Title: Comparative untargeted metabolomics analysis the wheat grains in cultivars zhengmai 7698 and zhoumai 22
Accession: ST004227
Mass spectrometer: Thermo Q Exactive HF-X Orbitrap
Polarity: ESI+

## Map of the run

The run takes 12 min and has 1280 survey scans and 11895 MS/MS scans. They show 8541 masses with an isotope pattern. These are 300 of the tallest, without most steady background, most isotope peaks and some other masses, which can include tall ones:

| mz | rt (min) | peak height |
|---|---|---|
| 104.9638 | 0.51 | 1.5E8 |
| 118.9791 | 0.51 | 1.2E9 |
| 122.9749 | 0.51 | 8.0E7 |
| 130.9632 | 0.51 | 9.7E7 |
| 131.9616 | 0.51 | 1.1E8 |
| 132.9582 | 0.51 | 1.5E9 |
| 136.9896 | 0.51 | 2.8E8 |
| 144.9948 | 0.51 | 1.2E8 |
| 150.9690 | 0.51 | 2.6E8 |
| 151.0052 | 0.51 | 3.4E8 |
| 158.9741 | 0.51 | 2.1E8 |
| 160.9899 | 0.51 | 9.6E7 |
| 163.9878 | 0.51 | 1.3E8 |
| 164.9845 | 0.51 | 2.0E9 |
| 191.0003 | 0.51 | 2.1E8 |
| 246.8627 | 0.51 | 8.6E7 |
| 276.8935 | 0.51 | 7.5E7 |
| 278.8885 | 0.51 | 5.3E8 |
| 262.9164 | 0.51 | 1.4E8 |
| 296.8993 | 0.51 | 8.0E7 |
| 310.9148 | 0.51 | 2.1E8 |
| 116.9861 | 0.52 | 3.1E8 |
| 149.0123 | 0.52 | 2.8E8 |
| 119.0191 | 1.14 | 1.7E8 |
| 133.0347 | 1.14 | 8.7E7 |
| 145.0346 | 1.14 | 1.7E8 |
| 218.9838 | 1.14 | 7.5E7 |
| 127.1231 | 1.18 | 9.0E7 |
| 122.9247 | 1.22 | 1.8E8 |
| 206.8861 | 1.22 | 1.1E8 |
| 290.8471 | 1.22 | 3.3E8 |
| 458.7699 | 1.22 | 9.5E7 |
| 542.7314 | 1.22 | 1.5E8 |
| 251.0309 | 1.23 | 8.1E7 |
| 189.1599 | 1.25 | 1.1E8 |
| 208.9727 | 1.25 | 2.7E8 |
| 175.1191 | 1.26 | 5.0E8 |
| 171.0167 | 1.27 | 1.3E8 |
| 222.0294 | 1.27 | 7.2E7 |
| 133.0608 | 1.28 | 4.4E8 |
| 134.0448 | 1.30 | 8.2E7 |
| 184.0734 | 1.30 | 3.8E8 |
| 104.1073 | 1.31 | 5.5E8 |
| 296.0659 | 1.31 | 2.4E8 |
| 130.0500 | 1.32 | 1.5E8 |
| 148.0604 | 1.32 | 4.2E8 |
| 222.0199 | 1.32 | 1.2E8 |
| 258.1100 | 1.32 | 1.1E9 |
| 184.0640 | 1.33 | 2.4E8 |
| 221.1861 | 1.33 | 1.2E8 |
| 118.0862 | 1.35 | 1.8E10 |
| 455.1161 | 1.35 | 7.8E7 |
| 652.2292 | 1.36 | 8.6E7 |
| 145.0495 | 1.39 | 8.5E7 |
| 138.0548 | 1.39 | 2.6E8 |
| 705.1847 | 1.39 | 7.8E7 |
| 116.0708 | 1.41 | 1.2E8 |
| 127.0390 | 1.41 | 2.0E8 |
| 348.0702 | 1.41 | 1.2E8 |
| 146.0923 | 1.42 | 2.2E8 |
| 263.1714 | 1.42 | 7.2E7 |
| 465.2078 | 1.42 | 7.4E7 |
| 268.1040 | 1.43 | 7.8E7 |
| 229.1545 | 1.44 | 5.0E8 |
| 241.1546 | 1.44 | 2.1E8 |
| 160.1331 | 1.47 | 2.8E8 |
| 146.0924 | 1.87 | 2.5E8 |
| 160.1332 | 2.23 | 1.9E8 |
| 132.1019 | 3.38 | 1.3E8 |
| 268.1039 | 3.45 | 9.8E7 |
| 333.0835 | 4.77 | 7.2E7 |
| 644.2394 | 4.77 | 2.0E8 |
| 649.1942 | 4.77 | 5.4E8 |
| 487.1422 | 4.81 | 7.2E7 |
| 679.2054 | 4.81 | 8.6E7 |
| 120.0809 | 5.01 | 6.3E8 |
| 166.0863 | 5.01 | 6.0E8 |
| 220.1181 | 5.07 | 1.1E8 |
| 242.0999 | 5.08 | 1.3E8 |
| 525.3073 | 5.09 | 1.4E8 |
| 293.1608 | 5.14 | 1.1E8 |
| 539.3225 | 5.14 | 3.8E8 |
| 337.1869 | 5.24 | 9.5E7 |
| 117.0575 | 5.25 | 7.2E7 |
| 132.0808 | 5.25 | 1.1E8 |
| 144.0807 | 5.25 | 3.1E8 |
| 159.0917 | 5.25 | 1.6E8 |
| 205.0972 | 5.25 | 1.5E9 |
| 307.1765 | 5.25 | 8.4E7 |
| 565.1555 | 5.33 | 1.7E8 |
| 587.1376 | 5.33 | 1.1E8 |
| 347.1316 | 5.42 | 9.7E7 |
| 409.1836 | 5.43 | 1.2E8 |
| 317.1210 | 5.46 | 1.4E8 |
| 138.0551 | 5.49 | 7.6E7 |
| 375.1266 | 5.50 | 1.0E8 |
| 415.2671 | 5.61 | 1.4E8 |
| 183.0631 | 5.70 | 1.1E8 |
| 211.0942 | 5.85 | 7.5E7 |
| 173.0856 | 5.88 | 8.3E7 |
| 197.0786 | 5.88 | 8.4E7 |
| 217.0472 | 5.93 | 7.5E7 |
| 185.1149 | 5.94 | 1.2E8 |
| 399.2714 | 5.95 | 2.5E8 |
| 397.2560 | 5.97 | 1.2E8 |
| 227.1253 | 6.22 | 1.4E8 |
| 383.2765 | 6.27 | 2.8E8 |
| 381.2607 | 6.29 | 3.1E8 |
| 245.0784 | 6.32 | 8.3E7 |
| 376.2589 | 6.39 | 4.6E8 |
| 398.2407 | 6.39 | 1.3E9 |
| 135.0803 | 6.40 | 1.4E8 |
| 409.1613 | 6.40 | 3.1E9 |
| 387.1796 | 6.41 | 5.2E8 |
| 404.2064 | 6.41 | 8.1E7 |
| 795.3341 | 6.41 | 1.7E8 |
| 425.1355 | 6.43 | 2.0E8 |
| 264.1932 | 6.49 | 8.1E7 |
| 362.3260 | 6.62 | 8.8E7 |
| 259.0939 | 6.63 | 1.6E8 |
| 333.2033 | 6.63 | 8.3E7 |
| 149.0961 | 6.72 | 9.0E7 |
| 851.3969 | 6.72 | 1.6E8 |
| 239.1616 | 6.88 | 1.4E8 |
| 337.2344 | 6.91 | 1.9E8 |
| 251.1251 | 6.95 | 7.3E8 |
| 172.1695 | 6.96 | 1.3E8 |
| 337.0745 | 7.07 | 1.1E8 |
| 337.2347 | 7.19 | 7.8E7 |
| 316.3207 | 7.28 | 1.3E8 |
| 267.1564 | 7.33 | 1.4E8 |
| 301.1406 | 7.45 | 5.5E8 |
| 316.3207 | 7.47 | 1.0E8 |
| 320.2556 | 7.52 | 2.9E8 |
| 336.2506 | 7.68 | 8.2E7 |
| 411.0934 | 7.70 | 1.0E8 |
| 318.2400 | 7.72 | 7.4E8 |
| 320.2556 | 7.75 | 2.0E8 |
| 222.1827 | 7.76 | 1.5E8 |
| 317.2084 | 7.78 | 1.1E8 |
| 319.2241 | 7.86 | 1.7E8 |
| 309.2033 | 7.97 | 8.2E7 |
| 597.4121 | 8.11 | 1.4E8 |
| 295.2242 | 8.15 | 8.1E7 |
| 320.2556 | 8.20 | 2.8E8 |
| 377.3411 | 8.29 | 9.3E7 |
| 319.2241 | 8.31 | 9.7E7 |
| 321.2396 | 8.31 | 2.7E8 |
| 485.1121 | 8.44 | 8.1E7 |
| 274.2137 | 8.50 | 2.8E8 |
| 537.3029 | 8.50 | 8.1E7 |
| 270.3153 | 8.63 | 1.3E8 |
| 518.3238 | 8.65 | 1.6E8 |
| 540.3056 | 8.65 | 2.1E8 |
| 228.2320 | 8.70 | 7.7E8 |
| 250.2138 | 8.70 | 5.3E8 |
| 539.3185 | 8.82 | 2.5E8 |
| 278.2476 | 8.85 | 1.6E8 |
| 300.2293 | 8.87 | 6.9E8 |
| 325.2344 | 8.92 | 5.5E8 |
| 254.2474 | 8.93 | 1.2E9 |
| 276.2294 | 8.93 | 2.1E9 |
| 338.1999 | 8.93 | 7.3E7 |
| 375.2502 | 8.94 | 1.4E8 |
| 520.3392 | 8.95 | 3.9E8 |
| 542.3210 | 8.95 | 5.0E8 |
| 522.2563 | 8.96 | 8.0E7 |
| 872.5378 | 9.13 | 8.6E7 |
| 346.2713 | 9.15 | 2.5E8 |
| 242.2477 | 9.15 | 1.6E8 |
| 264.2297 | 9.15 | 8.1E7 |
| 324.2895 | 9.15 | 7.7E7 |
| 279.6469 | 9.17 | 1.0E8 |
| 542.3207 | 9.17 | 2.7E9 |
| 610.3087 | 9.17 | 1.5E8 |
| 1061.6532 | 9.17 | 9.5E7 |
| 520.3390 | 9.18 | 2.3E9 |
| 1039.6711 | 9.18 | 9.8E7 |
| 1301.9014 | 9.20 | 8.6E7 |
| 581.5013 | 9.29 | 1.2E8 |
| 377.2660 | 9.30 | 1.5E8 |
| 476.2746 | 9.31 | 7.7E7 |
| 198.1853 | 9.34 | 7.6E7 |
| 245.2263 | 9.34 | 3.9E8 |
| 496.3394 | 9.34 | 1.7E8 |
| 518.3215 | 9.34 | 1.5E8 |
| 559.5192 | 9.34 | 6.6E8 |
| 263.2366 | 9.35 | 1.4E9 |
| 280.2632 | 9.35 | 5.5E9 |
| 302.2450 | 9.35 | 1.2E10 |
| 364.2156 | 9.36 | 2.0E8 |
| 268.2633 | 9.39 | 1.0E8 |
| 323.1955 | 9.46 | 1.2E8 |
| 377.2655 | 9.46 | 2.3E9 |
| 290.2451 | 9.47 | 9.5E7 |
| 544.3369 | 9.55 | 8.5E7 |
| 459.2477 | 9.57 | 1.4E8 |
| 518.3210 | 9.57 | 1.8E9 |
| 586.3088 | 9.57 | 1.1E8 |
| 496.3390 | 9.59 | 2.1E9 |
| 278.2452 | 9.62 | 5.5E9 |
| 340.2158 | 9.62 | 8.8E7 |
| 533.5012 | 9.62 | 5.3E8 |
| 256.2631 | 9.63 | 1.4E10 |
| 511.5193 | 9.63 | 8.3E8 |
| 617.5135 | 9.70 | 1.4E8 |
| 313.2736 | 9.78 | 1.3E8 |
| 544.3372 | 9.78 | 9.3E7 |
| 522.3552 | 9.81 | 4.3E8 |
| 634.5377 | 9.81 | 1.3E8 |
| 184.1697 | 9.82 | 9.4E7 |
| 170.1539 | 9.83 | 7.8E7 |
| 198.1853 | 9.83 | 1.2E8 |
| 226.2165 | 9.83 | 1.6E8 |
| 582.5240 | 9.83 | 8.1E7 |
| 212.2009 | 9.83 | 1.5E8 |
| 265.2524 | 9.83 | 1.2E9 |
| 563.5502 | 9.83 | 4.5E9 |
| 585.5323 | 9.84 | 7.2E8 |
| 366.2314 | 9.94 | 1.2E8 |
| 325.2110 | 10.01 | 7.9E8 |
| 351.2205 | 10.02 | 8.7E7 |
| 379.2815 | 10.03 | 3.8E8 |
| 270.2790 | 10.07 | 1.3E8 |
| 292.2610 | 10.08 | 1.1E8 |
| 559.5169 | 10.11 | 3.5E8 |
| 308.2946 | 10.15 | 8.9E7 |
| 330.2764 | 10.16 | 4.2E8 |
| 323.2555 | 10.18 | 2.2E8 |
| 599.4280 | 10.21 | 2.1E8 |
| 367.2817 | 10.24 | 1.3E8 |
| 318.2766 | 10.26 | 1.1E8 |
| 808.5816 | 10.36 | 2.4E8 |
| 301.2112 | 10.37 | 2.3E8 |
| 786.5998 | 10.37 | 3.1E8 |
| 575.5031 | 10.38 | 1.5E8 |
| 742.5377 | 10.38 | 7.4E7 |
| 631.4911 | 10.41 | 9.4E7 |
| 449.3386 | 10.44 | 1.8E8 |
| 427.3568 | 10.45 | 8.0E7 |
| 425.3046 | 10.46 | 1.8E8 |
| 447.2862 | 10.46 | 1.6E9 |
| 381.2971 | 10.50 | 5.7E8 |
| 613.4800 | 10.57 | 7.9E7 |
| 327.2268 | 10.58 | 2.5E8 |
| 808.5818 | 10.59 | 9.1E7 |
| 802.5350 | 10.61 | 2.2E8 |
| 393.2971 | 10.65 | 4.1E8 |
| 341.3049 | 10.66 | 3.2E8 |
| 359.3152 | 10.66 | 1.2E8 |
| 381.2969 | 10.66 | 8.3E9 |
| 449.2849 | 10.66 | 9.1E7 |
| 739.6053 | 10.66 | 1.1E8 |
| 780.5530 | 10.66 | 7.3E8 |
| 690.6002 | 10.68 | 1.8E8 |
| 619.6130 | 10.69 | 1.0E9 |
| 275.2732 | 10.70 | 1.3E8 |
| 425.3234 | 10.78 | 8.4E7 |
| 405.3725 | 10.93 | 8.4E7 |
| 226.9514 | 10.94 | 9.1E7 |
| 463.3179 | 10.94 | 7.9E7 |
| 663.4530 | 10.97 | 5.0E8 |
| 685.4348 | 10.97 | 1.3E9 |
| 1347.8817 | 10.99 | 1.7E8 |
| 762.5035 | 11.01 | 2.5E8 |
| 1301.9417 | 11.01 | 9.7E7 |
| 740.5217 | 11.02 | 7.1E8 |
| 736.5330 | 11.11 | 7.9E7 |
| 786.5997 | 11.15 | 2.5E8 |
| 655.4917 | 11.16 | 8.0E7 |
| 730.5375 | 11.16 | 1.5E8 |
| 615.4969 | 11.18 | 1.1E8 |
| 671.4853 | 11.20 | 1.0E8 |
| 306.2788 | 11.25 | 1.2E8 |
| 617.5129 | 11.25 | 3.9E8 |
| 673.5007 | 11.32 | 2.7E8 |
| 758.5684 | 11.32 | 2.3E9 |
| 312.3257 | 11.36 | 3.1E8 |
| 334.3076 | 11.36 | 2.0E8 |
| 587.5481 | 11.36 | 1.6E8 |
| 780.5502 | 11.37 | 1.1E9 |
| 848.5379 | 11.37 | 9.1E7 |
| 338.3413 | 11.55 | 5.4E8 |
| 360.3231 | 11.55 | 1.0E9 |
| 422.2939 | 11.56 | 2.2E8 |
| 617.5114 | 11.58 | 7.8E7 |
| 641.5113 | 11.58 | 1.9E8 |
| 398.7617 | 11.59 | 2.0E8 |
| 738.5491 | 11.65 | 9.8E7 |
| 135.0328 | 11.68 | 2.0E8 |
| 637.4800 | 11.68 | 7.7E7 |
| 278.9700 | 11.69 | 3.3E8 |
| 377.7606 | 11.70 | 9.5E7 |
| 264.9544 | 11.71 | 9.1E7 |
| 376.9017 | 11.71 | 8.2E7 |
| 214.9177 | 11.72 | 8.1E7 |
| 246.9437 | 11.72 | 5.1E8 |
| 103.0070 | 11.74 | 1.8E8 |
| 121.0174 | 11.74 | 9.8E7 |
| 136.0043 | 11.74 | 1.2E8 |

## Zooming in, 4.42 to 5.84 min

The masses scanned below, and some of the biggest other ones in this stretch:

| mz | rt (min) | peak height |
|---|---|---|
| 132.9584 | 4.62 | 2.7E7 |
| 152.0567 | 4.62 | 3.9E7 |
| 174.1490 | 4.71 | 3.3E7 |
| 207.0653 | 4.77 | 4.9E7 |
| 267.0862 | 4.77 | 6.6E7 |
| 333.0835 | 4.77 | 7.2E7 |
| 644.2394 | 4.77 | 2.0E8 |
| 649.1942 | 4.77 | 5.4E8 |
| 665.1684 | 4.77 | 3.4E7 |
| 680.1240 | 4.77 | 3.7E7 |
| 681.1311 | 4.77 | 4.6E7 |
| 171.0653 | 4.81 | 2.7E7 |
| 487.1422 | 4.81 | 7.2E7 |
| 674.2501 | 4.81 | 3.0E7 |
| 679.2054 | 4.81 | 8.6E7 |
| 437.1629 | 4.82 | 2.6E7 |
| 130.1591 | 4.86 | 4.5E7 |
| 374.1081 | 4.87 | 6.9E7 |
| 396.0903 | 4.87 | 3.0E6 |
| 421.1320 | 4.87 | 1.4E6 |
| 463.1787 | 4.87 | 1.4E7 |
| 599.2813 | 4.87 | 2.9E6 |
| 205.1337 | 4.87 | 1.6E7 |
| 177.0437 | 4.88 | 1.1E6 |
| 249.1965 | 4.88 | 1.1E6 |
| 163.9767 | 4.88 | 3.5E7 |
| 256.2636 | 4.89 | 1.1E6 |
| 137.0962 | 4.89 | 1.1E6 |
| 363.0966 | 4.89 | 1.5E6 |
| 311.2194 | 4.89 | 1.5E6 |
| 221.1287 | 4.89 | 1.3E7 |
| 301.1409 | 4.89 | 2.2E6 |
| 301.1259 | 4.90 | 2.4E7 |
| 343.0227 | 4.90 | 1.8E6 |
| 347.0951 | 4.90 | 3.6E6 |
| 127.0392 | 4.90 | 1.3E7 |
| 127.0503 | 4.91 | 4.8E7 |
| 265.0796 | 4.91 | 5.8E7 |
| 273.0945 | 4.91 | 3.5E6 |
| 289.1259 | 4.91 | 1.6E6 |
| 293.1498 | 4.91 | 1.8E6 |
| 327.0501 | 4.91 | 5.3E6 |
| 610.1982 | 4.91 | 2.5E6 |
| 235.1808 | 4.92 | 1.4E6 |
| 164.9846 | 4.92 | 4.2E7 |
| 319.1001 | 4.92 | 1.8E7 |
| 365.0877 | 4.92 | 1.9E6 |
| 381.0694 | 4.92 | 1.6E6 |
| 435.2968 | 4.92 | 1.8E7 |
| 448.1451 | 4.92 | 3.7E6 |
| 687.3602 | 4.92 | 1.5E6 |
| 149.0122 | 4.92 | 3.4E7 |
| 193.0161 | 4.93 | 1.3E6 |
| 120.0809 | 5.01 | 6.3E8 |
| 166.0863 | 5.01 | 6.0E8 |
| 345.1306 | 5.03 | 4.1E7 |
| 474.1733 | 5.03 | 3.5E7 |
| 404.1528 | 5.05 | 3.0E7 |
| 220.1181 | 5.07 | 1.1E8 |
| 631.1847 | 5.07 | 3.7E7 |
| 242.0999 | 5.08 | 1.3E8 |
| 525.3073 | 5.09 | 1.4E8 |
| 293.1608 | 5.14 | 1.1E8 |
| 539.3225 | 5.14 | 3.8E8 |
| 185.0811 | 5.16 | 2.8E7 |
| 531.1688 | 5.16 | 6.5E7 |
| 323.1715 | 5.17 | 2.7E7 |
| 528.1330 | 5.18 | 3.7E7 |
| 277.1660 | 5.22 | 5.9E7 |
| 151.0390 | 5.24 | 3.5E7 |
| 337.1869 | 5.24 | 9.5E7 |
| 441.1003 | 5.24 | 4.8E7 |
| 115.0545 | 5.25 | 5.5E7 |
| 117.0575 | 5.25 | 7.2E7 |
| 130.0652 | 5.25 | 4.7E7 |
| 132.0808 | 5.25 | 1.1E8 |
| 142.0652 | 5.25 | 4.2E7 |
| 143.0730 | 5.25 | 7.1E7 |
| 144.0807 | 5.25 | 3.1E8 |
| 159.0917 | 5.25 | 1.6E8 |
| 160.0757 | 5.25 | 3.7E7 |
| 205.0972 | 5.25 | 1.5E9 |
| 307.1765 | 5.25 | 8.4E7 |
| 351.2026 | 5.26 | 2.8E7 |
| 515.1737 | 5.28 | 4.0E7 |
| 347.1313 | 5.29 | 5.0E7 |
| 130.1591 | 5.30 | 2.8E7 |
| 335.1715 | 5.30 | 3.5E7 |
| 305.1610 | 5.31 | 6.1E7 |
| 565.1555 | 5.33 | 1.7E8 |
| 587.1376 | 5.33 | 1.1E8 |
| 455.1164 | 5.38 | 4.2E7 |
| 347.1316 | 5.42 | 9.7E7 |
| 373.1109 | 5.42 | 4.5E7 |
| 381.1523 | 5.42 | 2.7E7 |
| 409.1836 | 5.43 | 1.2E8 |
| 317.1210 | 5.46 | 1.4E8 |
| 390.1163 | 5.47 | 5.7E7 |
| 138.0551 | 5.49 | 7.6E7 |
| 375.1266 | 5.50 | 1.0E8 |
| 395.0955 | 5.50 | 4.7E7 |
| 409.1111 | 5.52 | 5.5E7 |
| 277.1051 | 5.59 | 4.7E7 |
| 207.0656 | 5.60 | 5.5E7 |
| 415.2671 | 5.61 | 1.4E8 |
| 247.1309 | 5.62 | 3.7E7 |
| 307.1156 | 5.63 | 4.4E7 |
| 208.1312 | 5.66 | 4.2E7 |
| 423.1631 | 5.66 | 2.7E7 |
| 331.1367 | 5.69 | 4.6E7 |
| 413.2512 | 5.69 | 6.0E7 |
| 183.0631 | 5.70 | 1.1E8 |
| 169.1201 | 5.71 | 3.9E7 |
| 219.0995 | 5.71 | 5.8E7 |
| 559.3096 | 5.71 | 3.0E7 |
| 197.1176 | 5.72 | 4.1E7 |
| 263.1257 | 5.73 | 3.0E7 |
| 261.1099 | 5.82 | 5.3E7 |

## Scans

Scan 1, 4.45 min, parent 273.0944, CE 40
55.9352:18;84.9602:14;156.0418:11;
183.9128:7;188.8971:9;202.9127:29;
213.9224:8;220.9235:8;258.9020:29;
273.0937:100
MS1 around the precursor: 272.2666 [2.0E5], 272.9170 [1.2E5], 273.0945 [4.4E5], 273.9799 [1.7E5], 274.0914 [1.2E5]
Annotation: Reads as inorganic or metal-containing ion.

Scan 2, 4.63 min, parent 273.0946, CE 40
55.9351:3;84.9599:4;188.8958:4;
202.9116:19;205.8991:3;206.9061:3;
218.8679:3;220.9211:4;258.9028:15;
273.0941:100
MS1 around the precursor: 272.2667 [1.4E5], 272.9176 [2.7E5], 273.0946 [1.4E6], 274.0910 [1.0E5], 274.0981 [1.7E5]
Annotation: Reads as inorganic or metal-containing ion. A better scan would help confirm this.

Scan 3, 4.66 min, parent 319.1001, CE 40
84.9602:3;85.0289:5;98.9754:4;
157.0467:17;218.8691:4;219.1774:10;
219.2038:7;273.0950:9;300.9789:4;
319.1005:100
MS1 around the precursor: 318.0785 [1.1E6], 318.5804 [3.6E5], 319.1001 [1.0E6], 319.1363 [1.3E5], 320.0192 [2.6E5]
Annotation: Best ion formula, uncertain: C11H20NaO9+.

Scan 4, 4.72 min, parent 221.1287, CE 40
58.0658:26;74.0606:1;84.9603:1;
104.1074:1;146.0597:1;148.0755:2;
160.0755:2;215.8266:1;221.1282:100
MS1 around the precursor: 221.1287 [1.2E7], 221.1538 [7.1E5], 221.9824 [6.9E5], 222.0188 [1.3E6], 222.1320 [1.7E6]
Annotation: C12H17N2O2+; most likely C12H16N2O2 as [M+H]+. No structure assigned.
Chance of each structure for C12H16N2O2 [M+H]+:
- O=c1cccc2n1CC1CC2CN(CO)C1, p=0.46
- C[N+]1([O-])CC2CC(C1)c1cccc(=O)n1C2, p=0.03
- something else, p=0.51
Assigned peaks:
- 58.0658: C3H8N+
- 74.0606: C3H8NO+
- 148.0755: C9H10NO+ (C3H7NO lost)
- 160.0755: C10H10NO+ (C2H7NO lost)
- 221.1282: precursor

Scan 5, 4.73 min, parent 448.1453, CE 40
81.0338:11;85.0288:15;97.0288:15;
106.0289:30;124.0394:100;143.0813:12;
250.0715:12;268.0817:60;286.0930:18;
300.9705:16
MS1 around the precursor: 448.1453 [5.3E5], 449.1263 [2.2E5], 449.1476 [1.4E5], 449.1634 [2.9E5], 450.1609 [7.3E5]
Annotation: C18H26NO12+; most likely C18H25NO12 as [M+H]+. No structure assigned.
Assigned peaks:
- 81.0338: C5H5O+
- 85.0288: C4H5O2+
- 97.0288: C5H5O2+
- 106.0289: C6H4NO+
- 124.0394: C6H6NO2+
- 250.0715: C12H12NO5+
- 268.0817: C12H14NO6+
- 286.0930: C12H16NO7+

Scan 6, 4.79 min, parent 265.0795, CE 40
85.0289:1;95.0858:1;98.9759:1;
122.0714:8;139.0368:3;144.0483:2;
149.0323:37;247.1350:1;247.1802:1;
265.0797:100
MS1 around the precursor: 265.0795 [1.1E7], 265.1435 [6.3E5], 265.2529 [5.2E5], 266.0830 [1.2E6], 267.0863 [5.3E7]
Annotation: [M+Na]+ of C10H14N2O5, probably Thymidine, Cc1cn(C2CC(O)C(CO)O2)c(=O)[nH]c1=O. Likely class: Pyrimidine nucleosides.
Chance of each structure for C10H14N2O5 [M+Na]+:
- Thymidine, Cc1cn(C2CC(O)C(CO)O2)c(=O)[nH]c1=O, p=0.74
- something else, p=0.26
Assigned peaks:
- 139.0368: C5H8NaO3+
- 149.0323: C5H6N2NaO2+
- 265.0797: precursor

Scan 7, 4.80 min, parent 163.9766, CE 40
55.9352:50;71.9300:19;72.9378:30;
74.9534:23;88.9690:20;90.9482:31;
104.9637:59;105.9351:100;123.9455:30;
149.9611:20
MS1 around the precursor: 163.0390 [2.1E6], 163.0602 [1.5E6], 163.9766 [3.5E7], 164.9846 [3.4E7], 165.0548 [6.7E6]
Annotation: Reads as inorganic or metal-containing ion.

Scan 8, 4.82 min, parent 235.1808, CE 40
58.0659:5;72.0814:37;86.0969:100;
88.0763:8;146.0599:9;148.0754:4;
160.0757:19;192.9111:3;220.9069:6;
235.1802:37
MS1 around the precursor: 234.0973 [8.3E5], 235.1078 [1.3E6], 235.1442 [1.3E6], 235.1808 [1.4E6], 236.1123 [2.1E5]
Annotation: C14H23N2O+; most likely C14H22N2O as [M+H]+. No structure assigned. The spectrum may be mixed.
Assigned peaks:
- 58.0659: C3H8N+
- 72.0814: C4H10N+
- 86.0969: C5H12N+
- 88.0763: C4H10NO+
- 235.1802: precursor

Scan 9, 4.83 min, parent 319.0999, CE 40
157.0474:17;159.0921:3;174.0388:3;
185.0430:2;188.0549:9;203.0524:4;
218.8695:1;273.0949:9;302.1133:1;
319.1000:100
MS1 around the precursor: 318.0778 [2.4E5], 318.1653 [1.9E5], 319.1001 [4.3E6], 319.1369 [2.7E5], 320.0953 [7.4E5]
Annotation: Best ion formula, uncertain: C11H20NaO9+. A better scan would help confirm this.
Assigned peaks:
- 157.0474: C5H10NaO4+
- 185.0430: C6H10NaO5+
- 203.0524: C6H12NaO6+
- 273.0949: C10H18NaO7+ (CH2O2 lost)
- 319.1000: precursor

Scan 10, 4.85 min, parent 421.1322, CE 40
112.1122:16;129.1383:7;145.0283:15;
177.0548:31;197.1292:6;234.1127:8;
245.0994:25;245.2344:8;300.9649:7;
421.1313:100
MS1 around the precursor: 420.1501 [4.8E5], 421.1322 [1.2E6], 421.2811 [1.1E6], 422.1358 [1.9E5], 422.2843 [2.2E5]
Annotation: Neutral losses: C6H8O6 to 245.0994. Small ions: 129.1383 C7H17N2+, 112.1122 C7H14N+. The spectrum may be mixed.

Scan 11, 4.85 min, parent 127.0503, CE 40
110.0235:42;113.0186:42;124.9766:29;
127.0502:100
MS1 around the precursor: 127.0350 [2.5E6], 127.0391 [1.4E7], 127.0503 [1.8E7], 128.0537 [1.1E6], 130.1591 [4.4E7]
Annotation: C5H7N2O2+; most likely C5H6N2O2 as [M+H]+. No structure assigned. The spectrum may be mixed.

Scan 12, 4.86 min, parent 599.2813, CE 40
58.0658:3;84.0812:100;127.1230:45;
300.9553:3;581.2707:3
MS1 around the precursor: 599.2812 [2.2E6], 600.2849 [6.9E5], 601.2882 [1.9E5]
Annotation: Formula candidates: C28H43N2O12+, score 0.75. If right, neutral C28H42N2O12, [M+H]+. If C28H43N2O12+: fragment formulas: 127.1230 C7H15N2+, 84.0812 C5H10N+.

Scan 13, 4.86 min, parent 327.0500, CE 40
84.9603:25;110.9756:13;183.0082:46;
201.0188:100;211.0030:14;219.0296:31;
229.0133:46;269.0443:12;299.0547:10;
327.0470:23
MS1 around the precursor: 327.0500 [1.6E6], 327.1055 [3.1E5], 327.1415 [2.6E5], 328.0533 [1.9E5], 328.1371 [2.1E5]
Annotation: Reads as metal adduct ion.

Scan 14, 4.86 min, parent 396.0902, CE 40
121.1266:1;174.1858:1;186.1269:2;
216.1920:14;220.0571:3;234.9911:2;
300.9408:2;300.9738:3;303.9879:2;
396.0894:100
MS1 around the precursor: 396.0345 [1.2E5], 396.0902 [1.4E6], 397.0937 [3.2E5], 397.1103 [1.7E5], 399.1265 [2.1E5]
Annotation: Composition C15H19NNaO10+; not identified further. Another ion of the same compound would help confirm this.

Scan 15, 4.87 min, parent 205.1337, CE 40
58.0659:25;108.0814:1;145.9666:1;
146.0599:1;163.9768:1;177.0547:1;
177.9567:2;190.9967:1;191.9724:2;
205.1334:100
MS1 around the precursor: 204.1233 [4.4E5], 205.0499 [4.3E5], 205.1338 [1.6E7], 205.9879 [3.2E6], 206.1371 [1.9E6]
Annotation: C12H17N2O+; most likely C12H16N2O as [M+H]+. No structure assigned.
Chance of each structure for C12H16N2O [M+H]+:
- N-Methylcytisine, CN1CC2CC(C1)c1cccc(=O)n1C2, p=0.49
- something else, p=0.51
Assigned peaks:
- 58.0659: C3H8N+
- 205.1334: precursor

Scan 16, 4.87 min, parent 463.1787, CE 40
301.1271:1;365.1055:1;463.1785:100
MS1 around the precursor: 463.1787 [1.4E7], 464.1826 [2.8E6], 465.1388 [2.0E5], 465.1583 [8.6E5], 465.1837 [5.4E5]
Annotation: Composition C18H32NaO12+; not identified further. A better scan would help confirm this.
Chance of each structure for C18H32O12 [M+Na]+:
- CCCCCC(=O)OCC1OC(OC2OC(CO)C(O)C(O)C2O)C(O)C(O)C1O, p=0.20
- something else, p=0.80
Assigned peaks:
- 301.1271: C12H22NaO7+
- 365.1055: C12H22NaO11+ (C6H10O lost)
- 463.1785: precursor

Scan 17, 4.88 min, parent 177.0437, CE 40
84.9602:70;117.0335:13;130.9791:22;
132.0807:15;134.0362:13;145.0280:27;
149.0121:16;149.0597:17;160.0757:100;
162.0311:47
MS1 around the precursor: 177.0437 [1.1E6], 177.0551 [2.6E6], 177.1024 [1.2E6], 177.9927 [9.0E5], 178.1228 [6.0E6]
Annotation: Probably not a sample metabolite as such: calcium adduct ion, CaC6H12NONa+. The spectrum may be mixed.

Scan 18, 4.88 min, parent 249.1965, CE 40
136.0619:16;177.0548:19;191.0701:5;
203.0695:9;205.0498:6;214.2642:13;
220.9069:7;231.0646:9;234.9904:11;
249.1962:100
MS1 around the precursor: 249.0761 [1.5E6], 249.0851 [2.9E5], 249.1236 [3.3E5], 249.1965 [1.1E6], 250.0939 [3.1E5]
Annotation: Unknown. The spectrum may be mixed.

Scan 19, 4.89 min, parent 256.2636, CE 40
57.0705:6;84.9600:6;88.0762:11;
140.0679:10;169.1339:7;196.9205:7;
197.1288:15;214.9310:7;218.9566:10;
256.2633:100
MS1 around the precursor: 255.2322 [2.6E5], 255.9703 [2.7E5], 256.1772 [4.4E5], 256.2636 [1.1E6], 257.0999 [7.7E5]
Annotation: Best ion formula, uncertain: C16H34NO+. The spectrum may be mixed.

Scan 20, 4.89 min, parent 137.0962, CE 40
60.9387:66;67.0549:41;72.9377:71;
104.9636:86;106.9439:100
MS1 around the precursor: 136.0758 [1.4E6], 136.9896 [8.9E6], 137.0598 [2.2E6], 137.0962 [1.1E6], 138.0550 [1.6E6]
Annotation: Best ion formula, uncertain: C9H13O+. Much of the strong signal is not assigned to this ion. The spectrum may be mixed.

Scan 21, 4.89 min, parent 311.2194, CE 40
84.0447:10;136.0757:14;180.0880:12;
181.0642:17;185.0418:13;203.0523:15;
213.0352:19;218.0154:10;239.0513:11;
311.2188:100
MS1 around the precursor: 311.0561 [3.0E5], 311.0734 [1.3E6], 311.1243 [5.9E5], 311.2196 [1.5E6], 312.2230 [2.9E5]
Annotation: Small ions: 84.0447 C4H6NO+. Commonly read as 84.0447 (glutamate or glutamine fragment), though other structures fit. The spectrum may be mixed.

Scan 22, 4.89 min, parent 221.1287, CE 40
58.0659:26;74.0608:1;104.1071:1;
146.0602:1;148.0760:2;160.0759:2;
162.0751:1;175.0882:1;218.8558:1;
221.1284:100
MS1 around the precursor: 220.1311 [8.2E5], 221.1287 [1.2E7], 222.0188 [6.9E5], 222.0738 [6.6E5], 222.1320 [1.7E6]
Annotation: C12H17N2O2+; most likely C12H16N2O2 as [M+H]+. No structure assigned.
Chance of each structure for C12H16N2O2 [M+H]+:
- O=c1cccc2n1CC1CC2CN(CO)C1, p=0.46
- C[N+]1([O-])CC2CC(C1)c1cccc(=O)n1C2, p=0.03
- something else, p=0.51
Assigned peaks:
- 58.0659: C3H8N+
- 74.0608: C3H8NO+
- 148.0760: C9H10NO+ (C3H7NO lost)
- 160.0759: C10H10NO+ (C2H7NO lost)
- 221.1284: precursor

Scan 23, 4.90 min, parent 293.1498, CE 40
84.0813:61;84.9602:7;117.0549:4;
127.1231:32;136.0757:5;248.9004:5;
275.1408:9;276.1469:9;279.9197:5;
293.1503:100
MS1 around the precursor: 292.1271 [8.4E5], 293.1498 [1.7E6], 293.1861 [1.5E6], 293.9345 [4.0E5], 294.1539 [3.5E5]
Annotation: Best ion formula, uncertain: C15H21N2O4+. This spectrum alone may not be enough to confirm it. The spectrum may be mixed.
Assigned peaks:
- 84.0813: C5H10N+
- 117.0549: C5H9O3+
- 127.1231: C7H15N2+
- 136.0757: C8H10NO+
- 275.1408: C15H19N2O3+ (H2O lost)
- 276.1469: C15H20N2O3+•
- 293.1503: precursor

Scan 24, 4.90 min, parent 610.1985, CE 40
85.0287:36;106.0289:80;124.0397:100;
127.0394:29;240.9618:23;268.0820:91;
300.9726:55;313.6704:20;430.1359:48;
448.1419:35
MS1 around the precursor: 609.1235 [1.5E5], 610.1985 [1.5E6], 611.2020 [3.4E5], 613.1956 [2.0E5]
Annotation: Neutral losses: C6H12O6 to 430.1359. Small ions: 127.0394 C6H7O3+, 124.0397 C6H6NO2+, 85.0287 C4H5O2+.

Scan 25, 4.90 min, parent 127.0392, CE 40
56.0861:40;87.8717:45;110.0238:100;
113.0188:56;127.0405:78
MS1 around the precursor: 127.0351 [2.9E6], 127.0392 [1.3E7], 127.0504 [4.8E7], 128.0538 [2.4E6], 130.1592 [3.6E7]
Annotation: Best ion formula, uncertain: C6H7O3+. The spectrum may be mixed.

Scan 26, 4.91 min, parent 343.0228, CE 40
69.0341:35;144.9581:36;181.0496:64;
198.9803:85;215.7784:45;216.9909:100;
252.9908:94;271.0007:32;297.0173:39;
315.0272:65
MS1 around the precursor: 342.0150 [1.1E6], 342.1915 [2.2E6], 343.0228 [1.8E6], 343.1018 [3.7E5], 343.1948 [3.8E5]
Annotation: Neutral losses: CH2O2 to 297.0173. Small ions: 69.0341 C4H5O+.

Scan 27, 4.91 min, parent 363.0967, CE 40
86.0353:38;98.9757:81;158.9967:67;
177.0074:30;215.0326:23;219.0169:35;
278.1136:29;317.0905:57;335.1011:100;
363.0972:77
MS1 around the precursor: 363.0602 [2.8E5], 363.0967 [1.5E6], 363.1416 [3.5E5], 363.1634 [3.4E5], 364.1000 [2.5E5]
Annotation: No annotation.

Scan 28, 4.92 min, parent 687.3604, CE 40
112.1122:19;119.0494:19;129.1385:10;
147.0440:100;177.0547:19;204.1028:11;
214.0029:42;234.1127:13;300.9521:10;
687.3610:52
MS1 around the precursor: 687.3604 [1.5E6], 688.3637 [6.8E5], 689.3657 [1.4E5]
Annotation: Small ions: 129.1385 C7H17N2+, 112.1122 C7H14N+.

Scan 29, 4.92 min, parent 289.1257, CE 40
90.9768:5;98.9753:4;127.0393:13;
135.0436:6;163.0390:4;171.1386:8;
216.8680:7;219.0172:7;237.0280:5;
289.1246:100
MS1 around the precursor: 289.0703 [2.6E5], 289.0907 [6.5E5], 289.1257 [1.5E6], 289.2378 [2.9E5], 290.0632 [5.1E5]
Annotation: Unassigned. The spectrum may be mixed.

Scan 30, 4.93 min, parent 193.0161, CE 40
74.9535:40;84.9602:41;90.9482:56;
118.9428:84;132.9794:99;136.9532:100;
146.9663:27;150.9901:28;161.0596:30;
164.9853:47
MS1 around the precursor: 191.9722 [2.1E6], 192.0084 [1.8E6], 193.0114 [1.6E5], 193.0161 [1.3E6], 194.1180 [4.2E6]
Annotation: Reads as inorganic or metal-containing ion. The spectrum may be mixed.

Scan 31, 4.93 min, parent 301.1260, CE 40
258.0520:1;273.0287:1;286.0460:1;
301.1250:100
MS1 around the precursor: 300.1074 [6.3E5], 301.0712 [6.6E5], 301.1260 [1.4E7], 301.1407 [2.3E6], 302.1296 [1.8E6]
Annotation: Composition C12H22NaO7+; not identified further. Possibly formed in the source.

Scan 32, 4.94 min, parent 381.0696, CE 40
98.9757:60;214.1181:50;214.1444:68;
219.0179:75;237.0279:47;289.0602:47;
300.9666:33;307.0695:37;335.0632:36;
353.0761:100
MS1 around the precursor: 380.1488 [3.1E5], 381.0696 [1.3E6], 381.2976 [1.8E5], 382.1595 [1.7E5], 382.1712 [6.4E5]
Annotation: Neutral losses: CO to 353.0761, C2H2O3 to 307.0695, C6H10O5 to 219.0179.

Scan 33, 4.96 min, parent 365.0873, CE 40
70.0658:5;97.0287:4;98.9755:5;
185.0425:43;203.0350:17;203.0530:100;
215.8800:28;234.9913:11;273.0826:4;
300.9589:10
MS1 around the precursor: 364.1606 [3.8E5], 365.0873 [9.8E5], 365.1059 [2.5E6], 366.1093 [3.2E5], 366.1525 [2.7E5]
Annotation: Best ion formula, uncertain: C12H22NaO9S+. The spectrum may be mixed.
Assigned peaks:
- 98.9755: H3O4S+
- 203.0350: C6H12NaO4S+
- 203.0530: C6H12NaO6+

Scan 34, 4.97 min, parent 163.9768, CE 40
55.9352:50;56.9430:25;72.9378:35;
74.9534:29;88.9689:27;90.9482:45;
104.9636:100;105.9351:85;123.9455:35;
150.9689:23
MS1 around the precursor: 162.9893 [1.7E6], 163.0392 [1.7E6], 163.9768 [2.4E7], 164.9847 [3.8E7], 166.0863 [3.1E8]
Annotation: Reads as inorganic or metal-containing ion.

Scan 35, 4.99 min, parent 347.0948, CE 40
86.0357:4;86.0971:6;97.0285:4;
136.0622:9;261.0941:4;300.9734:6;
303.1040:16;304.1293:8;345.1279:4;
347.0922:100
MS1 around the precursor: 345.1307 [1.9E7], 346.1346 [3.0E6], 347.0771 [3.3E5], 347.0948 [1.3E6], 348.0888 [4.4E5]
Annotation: Neutral losses: C3H2O3 to 261.0941. Small ions: 136.0622 C5H6N5+, 86.0971 C5H12N+. Commonly read as 136.0622 (protonated adenine), 86.0971 (leucine or isoleucine immonium), though other structures fit.

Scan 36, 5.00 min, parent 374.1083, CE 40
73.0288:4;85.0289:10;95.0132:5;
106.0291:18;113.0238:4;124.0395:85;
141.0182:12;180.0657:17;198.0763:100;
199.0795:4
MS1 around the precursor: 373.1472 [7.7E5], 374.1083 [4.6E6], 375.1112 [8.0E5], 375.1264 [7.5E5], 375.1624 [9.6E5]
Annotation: Composition C15H20NO10+; not identified further. Likely class: Organooxygen compounds.
Assigned peaks:
- 73.0288: C3H5O2+
- 85.0289: C4H5O2+
- 95.0132: C5H3O2+
- 106.0291: C6H4NO+
- 124.0395: C6H6NO2+
- 141.0182: C6H5O4+
- 180.0657: C9H10NO3+
- 198.0763: C9H12NO4+

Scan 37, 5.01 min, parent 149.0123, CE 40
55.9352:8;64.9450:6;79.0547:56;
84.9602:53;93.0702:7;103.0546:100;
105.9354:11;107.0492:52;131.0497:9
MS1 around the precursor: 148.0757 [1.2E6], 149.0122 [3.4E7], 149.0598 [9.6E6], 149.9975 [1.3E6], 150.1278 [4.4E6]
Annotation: Probably not a sample metabolite as such: calcium adduct ion, CaC3H9O4+. A better scan would help confirm this.

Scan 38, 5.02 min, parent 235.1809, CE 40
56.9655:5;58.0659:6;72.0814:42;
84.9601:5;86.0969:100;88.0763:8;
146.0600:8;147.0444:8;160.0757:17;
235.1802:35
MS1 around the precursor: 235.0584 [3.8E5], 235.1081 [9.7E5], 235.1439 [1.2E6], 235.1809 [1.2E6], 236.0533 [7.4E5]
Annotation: C14H23N2O+; most likely C14H22N2O as [M+H]+. No structure assigned. The spectrum may be mixed.
Assigned peaks:
- 58.0659: C3H8N+
- 72.0814: C4H10N+
- 86.0969: C5H12N+
- 88.0763: C4H10NO+
- 235.1802: precursor

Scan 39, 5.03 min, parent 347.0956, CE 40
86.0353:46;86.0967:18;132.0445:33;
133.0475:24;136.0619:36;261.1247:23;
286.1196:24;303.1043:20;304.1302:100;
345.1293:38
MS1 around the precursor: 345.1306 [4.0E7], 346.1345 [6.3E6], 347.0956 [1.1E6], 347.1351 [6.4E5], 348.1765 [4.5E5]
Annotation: Small ions: 86.0967 C5H12N+. Commonly read as 86.0967 (leucine or isoleucine immonium), though other structures fit.

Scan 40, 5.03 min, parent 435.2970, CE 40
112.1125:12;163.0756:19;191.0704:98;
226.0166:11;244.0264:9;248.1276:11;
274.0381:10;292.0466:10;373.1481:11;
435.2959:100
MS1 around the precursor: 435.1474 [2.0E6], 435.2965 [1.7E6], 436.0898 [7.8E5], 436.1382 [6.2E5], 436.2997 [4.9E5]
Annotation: Small ions: 112.1125 C7H14N+. The spectrum may be mixed.

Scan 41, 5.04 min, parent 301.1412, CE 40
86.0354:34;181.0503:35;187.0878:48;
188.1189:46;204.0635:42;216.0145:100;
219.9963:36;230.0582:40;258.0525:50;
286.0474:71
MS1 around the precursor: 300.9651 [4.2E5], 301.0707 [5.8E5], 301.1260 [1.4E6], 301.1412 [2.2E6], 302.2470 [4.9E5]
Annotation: No confident match or formula. The spectrum may be mixed.

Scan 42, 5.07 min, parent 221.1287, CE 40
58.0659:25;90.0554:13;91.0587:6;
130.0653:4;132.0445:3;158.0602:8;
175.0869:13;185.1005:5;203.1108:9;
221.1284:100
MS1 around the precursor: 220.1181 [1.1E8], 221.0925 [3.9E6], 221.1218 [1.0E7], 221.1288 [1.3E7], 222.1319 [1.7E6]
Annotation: Best ion formula, uncertain: C12H17N2O2+. A better scan would help confirm this. The spectrum may be mixed.
Assigned peaks:
- 58.0659: C3H8N+
- 90.0554: C3H8NO2+
- 130.0653: C9H8N+ (C3H9NO2 lost)
- 132.0445: C8H6NO+ (C4H11NO lost)
- 158.0602: C10H8NO+
- 175.0869: C10H11N2O+ (C2H6O lost)
- 221.1284: precursor

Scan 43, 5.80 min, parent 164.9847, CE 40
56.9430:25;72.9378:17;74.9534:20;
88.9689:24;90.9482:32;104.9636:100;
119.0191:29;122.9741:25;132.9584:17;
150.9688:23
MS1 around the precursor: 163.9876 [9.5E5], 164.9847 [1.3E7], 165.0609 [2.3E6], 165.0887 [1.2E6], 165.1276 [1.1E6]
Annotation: Reads as inorganic or metal-containing ion.

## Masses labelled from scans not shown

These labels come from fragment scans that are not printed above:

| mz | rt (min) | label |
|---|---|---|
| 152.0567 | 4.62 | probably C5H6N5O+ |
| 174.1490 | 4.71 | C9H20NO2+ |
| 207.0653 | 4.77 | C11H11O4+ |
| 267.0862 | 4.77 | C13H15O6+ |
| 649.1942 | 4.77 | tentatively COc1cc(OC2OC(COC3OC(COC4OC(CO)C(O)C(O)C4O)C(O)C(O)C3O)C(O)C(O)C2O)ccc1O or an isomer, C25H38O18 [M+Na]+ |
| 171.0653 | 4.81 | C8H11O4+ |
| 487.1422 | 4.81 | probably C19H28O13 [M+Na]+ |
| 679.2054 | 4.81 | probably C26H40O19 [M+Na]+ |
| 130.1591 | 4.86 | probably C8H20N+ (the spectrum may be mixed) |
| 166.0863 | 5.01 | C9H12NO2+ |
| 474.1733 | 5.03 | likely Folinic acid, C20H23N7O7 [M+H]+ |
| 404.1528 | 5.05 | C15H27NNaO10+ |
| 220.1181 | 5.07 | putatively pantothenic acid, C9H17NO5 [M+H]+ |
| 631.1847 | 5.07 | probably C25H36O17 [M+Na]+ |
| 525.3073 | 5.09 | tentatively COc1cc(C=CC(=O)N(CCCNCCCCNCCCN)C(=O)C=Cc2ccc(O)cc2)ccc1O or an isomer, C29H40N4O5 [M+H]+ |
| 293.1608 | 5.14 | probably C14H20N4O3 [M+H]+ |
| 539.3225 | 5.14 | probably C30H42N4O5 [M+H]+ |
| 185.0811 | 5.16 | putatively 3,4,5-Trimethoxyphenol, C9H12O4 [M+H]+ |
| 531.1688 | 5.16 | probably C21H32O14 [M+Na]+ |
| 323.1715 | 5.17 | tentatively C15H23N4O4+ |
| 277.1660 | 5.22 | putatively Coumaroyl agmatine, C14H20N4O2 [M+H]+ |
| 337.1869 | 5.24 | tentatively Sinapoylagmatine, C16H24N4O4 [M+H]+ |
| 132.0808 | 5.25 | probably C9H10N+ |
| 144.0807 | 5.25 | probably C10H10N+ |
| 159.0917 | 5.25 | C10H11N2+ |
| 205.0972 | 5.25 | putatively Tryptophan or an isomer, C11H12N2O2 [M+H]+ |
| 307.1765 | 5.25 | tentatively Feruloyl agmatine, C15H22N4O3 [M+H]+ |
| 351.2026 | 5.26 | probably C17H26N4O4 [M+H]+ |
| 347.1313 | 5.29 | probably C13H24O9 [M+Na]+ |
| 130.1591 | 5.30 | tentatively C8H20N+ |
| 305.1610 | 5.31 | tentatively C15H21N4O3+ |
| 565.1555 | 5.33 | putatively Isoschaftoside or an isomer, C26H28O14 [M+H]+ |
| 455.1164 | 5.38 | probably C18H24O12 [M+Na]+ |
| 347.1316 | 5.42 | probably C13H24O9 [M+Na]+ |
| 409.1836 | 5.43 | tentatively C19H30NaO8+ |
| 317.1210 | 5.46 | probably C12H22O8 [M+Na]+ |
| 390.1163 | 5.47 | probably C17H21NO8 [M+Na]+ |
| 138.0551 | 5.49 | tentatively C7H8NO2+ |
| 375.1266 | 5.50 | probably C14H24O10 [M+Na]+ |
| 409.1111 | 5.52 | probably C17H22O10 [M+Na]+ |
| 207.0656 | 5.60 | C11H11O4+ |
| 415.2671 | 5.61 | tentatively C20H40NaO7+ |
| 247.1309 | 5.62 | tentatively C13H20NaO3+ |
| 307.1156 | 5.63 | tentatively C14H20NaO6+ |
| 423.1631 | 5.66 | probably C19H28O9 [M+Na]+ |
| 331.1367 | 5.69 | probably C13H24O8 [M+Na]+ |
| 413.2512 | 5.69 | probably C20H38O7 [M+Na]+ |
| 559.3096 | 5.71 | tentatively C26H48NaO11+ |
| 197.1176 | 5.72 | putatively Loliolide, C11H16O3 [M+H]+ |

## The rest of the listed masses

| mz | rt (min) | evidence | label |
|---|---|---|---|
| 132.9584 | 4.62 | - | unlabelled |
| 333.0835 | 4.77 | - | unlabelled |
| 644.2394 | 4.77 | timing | probably [M+NH4]+ of the molecule that gives 649.1942 (C25H38O18) |
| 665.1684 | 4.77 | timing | probably [M+K]+ of the molecule that gives 649.1942 (C25H38O18) |
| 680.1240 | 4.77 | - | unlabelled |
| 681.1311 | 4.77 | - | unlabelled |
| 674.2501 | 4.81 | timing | probably [M+NH4]+ of the molecule that gives 679.2054 (C26H40O19) |
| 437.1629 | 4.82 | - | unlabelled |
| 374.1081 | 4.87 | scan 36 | C15H20NO10+ |
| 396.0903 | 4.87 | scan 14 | probably C15H19NNaO10+ |
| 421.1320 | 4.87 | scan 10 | unlabelled |
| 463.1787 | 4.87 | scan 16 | probably C18H32NaO12+ |
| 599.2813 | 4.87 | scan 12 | unlabelled |
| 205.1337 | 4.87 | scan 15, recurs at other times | probably C12H16N2O [M+H]+ (perhaps background, or a peak's tail) |
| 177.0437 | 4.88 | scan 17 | probably a calcium adduct ion |
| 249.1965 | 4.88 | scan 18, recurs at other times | unlabelled (perhaps background, or a peak's tail) |
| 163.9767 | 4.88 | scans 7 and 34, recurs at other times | probably an inorganic or metal-containing ion (perhaps background, or a peak's tail) |
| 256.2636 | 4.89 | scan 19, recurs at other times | tentatively C16H34NO+ (the spectrum may be mixed) (perhaps background, or a peak's tail) |
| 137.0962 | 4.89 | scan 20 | tentatively C9H13O+ (the spectrum may be mixed) |
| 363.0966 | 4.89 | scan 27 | unlabelled |
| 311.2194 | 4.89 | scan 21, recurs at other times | unlabelled (perhaps background, or a peak's tail) |
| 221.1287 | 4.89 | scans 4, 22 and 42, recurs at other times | probably C12H16N2O2 [M+H]+ (perhaps background, or a peak's tail) |
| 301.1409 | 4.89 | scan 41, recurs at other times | unlabelled (perhaps background, or a peak's tail) |
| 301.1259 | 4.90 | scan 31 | probably C12H22NaO7+ |
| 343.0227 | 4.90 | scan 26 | unlabelled |
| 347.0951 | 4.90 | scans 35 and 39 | unlabelled |
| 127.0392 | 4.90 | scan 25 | tentatively C6H7O3+ (the spectrum may be mixed) |
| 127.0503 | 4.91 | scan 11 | probably C5H6N2O2 [M+H]+ (the spectrum may be mixed) |
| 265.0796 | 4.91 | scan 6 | likely Thymidine, C10H14N2O5 [M+Na]+ |
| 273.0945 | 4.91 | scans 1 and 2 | probably an inorganic or metal-containing ion |
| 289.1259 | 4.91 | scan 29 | unlabelled |
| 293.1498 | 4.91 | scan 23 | tentatively C15H21N2O4+ (the spectrum may be mixed) |
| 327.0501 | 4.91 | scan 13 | probably a metal adduct ion |
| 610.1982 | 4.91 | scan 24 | unlabelled |
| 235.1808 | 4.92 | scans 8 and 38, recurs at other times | probably C14H22N2O [M+H]+ (the spectrum may be mixed) (perhaps background, or a peak's tail) |
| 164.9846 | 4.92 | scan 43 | probably an inorganic or metal-containing ion |
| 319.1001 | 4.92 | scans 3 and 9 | tentatively C11H20NaO9+ |
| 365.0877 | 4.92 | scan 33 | tentatively C12H22NaO9S+ (the spectrum may be mixed) |
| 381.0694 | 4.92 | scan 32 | unlabelled |
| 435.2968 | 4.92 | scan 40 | unlabelled |
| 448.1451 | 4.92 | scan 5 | probably C18H25NO12 [M+H]+ |
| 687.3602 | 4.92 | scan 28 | unlabelled |
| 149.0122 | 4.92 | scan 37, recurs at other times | probably a calcium adduct ion (perhaps background, or a peak's tail) |
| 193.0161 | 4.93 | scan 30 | probably an inorganic or metal-containing ion |
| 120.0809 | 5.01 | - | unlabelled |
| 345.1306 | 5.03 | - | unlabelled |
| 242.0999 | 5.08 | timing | probably [M+Na]+ of the molecule that gives 220.1181 (putatively pantothenic acid) |
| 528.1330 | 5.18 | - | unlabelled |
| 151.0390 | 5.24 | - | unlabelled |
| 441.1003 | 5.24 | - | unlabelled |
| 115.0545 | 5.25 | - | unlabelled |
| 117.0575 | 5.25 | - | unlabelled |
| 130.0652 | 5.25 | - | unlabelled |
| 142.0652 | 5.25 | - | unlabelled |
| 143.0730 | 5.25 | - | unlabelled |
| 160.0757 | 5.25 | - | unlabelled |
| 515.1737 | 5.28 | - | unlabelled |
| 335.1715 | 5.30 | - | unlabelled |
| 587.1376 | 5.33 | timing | probably [M+Na]+ of the molecule that gives 565.1555 (putatively Isoschaftoside or an isomer) |
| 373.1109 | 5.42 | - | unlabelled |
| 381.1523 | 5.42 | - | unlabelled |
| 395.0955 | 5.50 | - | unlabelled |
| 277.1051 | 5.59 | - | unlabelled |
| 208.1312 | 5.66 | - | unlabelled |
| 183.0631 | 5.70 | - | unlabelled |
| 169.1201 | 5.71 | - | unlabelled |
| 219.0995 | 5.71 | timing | probably [M+Na]+ of the molecule that gives 197.1176 (putatively Loliolide) |
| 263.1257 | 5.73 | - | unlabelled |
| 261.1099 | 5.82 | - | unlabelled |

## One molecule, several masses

- At 4.77 min, 3 masses probably come from one molecule, tentatively COc1cc(OC2OC(COC3OC(COC4OC(CO)C(O)C(O)C4O)C(O)C(O)C3O)C(O)C(O)C2O)ccc1O or an isomer (C25H38O18): 649.1942 [M+Na]+, 644.2394 [M+NH4]+ and 665.1684 [M+K]+.
- At 4.81 min, 2 masses probably come from one molecule, C26H40O19: 679.2054 [M+Na]+ and 674.2501 [M+NH4]+.
- At 5.07 min, 2 masses probably come from one molecule, putatively pantothenic acid (C9H17NO5): 220.1181 [M+H]+ and 242.0999 [M+Na]+.
- At 5.33 min, 2 masses probably come from one molecule, putatively Isoschaftoside or an isomer (C26H28O14): 565.1555 [M+H]+ and 587.1376 [M+Na]+.
- At 5.72 min, 2 masses probably come from one molecule, putatively Loliolide (C11H16O3): 197.1176 [M+H]+ and 219.0995 [M+Na]+.